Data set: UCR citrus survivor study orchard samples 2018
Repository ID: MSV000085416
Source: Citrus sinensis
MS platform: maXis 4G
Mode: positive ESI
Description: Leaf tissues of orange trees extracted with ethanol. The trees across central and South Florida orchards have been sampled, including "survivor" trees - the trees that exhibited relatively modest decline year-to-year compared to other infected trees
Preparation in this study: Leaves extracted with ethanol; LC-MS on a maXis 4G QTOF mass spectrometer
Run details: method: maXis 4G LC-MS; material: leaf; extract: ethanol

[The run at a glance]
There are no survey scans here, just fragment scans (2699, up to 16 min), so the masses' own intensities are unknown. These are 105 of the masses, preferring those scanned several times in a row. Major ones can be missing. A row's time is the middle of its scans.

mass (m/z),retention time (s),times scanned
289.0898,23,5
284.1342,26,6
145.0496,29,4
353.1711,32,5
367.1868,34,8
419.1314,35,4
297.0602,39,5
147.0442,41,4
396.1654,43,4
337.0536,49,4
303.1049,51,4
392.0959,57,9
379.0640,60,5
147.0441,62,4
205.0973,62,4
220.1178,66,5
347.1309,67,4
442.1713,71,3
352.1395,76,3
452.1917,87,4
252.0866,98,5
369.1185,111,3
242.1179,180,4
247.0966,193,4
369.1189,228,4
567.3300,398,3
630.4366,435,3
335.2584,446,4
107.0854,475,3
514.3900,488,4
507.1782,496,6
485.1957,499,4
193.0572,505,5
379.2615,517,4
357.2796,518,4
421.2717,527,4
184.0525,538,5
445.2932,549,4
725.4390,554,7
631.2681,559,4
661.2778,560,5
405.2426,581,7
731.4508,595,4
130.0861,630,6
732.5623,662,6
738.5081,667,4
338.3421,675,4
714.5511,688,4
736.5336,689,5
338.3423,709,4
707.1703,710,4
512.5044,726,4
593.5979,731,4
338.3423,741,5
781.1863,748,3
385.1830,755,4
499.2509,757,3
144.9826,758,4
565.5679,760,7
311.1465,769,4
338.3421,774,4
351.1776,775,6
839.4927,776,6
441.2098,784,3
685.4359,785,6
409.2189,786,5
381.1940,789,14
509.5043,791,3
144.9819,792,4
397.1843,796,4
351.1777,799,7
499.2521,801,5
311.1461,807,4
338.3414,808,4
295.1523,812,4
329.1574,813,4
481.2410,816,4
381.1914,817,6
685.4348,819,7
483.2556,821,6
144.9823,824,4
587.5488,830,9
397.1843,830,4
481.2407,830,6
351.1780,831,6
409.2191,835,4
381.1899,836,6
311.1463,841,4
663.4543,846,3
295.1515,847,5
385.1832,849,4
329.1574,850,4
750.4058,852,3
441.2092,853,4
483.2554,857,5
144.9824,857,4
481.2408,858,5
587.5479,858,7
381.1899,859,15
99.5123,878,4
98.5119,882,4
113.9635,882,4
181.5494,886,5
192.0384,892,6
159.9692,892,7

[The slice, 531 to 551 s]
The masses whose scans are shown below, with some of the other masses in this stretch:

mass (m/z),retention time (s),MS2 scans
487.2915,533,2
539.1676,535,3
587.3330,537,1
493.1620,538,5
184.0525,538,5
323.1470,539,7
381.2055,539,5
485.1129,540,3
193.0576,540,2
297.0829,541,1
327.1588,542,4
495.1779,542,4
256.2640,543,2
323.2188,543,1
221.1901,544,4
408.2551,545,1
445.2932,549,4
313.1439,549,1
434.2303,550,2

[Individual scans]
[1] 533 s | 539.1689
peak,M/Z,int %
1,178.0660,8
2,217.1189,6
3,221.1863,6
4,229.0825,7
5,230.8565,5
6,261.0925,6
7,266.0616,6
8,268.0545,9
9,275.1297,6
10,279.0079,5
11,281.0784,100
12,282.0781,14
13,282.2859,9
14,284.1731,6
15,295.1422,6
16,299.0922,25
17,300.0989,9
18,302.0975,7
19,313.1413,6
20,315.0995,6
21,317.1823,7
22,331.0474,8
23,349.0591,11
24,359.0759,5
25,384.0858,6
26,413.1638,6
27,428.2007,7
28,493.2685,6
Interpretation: Ion formula C30H28NaO8+; adduct and structure open. (p = 0.93).
Assigned peaks: 229.0825 C12H14NaO3+; 281.0784 C15H14NaO4+; 299.0922 C17H15O5+; 315.0995 C19H16NaO3+; 359.0759 C18H15O8+

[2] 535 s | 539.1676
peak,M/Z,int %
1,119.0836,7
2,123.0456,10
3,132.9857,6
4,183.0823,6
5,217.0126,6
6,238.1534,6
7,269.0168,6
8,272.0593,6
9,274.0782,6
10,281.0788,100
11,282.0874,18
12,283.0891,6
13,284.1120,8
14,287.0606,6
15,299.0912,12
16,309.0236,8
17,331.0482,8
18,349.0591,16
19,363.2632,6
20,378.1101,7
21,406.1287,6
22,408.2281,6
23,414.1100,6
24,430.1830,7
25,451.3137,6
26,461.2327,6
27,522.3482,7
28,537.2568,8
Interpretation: Ion formula C30H28NaO8+; adduct and structure open. (p = 0.97).
Assigned peaks: 281.0788 C15H14NaO4+; 299.0912 C17H15O5+

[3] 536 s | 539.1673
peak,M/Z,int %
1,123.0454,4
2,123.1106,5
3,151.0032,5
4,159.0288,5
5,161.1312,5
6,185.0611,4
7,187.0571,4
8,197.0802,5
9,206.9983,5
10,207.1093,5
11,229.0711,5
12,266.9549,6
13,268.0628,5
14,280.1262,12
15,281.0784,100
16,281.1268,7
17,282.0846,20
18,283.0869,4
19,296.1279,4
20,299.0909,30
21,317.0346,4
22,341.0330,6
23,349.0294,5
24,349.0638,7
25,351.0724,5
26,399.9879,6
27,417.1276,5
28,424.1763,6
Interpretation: Ion formula C30H28NaO8+; adduct and structure open. (p = 0.98).
Assigned peaks: 159.0288 C6H7O5+; 187.0571 C6H12NaO5+; 197.0802 C10H13O4+; 229.0711 C10H13O6+; 280.1262 C22H16+•; 281.0784 C15H14NaO4+; 299.0909 C17H15O5+

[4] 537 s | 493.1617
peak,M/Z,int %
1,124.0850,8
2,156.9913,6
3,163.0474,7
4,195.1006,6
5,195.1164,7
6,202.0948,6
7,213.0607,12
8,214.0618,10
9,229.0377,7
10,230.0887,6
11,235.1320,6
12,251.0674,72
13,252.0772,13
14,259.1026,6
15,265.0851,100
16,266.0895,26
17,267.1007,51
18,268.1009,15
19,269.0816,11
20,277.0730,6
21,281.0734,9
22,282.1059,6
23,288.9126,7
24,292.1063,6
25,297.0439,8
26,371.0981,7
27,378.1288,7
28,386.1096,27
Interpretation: Ion formula probably C29H26NaO6+. (p = 0.69).
Assigned peaks: 195.1164 C15H15+; 235.1320 C14H19O3+; 251.0674 C14H12NaO3+; 252.0772 C16H12O3+•; 265.0851 C17H13O3+; 267.1007 C17H15O3+; 269.0816 C16H13O4+

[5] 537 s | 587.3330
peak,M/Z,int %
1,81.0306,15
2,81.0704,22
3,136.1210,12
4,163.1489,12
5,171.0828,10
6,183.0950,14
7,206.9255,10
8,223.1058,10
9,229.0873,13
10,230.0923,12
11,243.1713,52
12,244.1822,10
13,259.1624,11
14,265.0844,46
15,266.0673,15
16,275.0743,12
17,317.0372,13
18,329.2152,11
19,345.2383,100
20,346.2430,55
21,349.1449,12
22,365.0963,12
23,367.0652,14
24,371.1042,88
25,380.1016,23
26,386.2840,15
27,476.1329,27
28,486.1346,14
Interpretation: Fragments with one fitting formula: 163.1489 C12H19+, 81.0704 C6H9+.

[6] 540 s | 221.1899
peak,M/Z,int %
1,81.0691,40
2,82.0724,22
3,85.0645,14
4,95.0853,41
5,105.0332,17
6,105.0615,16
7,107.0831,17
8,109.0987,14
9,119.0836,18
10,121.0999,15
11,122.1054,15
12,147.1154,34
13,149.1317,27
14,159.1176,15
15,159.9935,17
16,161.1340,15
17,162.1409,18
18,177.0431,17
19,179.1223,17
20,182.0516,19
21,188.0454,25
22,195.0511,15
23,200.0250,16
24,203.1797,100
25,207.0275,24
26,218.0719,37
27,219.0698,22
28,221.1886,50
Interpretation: Precursor loses H2O to 203.1797. Fragments with one fitting formula: 149.1317 C11H17+, 95.0853 C7H11+.

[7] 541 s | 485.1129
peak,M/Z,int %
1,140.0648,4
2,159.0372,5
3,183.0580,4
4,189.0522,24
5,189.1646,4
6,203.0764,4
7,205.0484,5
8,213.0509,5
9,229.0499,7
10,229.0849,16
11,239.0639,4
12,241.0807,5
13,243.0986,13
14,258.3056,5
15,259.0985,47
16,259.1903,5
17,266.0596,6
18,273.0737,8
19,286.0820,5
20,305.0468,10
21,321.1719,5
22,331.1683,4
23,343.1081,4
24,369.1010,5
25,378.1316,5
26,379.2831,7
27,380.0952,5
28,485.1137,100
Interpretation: Ion formula probably C23H21F3N2NaO3S+. This ion alone may not settle the call. (p = 0.62).
Assigned peaks: 203.0764 C7H11F3N2Na+; 286.0820 C15H12F3NNa+; 305.0468 C13H12F3O3S+; 485.1137 C23H21F3N2NaO3S+ precursor

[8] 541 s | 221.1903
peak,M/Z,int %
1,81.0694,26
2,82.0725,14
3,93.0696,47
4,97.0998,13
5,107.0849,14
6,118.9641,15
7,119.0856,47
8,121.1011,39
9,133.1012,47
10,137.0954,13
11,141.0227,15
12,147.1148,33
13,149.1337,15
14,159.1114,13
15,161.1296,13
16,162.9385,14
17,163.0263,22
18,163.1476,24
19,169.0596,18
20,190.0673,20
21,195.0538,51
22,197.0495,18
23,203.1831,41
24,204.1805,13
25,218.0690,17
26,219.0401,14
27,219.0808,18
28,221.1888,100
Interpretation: Ion formula C15H25O+; adduct and structure open.

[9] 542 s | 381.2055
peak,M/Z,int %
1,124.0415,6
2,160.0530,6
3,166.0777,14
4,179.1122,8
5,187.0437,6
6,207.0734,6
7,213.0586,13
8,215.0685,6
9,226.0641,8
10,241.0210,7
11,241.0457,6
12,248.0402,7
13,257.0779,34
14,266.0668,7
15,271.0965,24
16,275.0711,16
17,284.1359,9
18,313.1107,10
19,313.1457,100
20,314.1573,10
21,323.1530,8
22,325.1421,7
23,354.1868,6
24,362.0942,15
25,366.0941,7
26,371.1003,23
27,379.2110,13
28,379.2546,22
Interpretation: Ion formula probably C24H29O4+. This scan alone may not settle the call.

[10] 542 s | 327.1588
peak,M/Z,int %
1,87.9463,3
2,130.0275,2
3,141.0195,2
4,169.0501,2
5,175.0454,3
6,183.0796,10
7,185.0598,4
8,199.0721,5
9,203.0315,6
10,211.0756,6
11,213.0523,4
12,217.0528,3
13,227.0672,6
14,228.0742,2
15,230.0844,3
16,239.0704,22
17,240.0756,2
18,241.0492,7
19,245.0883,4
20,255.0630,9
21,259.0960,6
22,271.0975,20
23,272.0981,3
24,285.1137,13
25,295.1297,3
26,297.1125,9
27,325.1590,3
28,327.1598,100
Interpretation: Ion C20H23O4+, likely [M+H]+ of C20H22O4; structure open. (p = 0.94).
Assigned peaks: 169.0501 C8H9O4+; 183.0796 C13H11O+; 185.0598 C12H9O2+; 211.0756 C14H11O2+; 239.0704 C15H11O3+; 241.0492 C14H9O4+; 259.0960 C15H15O4+; 271.0975 C16H15O4+; 285.1137 C17H17O4+; 297.1125 C18H17O4+; 327.1598 C20H23O4+ precursor
Candidates for C20H22O4 [M+H]+, with the chance of each: Dentatin, C=CC(C)(C)c1c2c(c(OC)c3ccc(=O)oc13)C=CC(C)(C)O2, p=0.29; C=CC(C)(C)c1c(OC)c2c(c3ccc(=O)oc13)OC(C)(C)C=C2, p=0.17; other, p=0.54

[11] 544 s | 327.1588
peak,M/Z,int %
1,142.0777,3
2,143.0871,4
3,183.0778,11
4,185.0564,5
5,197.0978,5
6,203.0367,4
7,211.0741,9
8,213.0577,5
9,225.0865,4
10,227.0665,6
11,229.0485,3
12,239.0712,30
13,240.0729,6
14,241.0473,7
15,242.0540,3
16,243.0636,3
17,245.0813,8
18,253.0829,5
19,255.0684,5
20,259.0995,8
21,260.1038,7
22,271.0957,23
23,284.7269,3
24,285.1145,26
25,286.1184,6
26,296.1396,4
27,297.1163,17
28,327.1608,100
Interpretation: Ion formula C20H23O4+; adduct and structure open. This scan alone may not settle the call.

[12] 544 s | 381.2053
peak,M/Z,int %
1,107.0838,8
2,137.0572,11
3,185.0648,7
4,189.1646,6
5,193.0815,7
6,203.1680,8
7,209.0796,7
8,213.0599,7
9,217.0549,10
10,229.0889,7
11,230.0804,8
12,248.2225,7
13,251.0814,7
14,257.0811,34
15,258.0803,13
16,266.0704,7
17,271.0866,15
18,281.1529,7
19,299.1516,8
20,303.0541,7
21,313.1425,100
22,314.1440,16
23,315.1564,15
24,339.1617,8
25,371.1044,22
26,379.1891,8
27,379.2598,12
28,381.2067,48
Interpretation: Ion formula probably C22H30NaO4+. This scan alone may not settle the call.

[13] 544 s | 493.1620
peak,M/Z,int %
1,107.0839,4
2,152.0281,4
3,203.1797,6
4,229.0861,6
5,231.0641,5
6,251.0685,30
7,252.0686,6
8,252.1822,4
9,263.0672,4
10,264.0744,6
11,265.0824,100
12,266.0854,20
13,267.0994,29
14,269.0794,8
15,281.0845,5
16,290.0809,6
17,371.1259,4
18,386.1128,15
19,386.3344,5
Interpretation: Ion C29H26NaO6+, likely [M+Na]+ of C29H26O6; structure open. This scan alone may not settle the call. (p = 0.76).
Assigned peaks: 229.0861 C14H13O3+; 231.0641 C13H11O4+; 251.0685 C14H12NaO3+; 263.0672 C15H12NaO3+; 265.0824 C15H14NaO3+; 267.0994 C15H16NaO3+; 269.0794 C14H14NaO4+; 371.1259 C22H20NaO4+; 386.1128 C22H19NaO5+•

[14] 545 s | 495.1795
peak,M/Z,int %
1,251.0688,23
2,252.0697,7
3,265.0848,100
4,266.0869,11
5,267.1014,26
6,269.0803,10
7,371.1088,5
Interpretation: Candidate ion formulas, none certain: C23H31N2O8S+ 0.11.

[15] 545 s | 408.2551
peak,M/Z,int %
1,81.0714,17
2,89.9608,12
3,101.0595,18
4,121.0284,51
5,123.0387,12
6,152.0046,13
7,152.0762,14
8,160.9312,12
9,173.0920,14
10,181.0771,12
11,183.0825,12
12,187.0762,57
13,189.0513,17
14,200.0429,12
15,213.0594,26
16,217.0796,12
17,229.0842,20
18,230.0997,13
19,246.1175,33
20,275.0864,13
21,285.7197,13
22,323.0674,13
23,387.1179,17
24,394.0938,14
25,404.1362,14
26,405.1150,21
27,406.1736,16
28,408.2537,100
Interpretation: Ion formula probably C26H34NO3+. This scan alone may not settle the call. Some main peaks are unassigned, so the spectrum may be mixed.

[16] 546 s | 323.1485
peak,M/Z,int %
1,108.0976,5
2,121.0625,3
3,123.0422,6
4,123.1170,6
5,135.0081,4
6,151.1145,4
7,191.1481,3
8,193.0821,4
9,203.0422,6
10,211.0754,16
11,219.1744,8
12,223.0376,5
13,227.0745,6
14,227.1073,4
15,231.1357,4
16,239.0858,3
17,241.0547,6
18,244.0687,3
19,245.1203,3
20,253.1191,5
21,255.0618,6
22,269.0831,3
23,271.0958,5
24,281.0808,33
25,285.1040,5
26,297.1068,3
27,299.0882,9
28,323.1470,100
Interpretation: Fragments with one fitting formula: 123.1170 C9H15+.

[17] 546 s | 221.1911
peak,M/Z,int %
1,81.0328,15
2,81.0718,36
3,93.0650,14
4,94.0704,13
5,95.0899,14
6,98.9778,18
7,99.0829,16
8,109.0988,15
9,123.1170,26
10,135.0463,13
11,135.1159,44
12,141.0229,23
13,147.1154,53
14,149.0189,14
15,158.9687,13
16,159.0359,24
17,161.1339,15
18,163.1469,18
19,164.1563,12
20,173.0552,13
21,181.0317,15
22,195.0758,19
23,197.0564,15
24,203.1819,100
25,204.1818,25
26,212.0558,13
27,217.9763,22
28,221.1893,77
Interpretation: Ion formula probably C15H25O+.

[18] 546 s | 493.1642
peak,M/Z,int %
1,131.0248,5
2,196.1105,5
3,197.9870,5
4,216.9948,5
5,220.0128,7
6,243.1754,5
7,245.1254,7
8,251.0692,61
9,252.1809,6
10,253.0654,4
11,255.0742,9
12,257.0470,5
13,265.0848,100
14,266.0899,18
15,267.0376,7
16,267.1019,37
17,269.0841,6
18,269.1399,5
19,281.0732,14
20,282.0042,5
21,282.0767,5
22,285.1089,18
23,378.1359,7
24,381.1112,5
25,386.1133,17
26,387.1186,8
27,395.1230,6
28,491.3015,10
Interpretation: Ion C29H26NaO6+, likely [M+Na]+ of C29H26O6; structure open. This scan alone may not settle the call. (p = 0.73).
Assigned peaks: 267.1019 C17H15O3+; 285.1089 C15H18NaO4+

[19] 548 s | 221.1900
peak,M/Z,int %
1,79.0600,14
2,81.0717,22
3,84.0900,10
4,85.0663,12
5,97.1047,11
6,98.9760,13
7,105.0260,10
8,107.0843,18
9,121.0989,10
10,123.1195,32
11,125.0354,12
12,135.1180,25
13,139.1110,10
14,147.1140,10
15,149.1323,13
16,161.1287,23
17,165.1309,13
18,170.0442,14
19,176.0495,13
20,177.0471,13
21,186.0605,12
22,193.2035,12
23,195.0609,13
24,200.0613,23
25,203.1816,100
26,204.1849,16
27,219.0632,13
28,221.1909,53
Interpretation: Ion formula C15H25O+; adduct and structure open. Some main peaks are unassigned, so the spectrum may be mixed.

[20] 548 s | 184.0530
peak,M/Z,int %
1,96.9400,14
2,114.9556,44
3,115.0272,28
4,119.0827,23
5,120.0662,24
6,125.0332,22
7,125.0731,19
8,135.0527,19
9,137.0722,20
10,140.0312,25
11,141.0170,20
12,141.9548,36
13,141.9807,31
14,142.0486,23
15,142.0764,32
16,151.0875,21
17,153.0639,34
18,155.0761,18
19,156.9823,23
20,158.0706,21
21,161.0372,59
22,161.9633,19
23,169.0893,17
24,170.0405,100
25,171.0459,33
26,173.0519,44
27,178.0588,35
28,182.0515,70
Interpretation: Fragments with one fitting formula: 120.0662 C4H10NO3+.

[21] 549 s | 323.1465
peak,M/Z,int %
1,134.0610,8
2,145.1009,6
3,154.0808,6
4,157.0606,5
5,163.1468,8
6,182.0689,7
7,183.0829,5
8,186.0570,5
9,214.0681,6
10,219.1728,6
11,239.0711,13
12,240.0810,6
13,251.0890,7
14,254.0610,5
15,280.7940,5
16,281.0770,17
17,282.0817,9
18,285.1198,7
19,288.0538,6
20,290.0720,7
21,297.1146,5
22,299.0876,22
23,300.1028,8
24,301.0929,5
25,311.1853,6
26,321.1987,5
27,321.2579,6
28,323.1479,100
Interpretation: Fragments with one fitting formula: 157.0606 C6H9N2O3+, 145.1009 C11H13+.

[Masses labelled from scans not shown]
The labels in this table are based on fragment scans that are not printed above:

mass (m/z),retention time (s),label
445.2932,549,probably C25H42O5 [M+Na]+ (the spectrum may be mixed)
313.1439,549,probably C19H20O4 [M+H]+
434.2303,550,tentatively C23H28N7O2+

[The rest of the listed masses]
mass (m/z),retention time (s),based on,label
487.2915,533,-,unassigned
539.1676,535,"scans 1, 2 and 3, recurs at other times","C30H28NaO8+ (perhaps background, or a peak's tail)"
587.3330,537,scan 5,unassigned
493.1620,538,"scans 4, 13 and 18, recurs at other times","probably C29H26O6 [M+Na]+ (perhaps background, or a peak's tail)"
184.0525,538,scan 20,unassigned
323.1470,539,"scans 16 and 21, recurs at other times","unassigned (perhaps background, or a peak's tail)"
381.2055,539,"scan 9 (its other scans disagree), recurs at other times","tentatively C24H29O4+ (perhaps background, or a peak's tail)"
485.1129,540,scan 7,tentatively C23H21F3N2NaO3S+
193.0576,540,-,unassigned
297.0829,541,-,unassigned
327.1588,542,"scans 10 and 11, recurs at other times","probably C20H22O4 [M+H]+ (perhaps background, or a peak's tail)"
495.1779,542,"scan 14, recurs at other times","unassigned (perhaps background, or a peak's tail)"
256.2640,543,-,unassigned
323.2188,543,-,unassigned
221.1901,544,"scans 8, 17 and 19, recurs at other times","probably C15H25O+ (perhaps background, or a peak's tail)"
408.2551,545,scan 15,tentatively C26H34NO3+ (the spectrum may be mixed)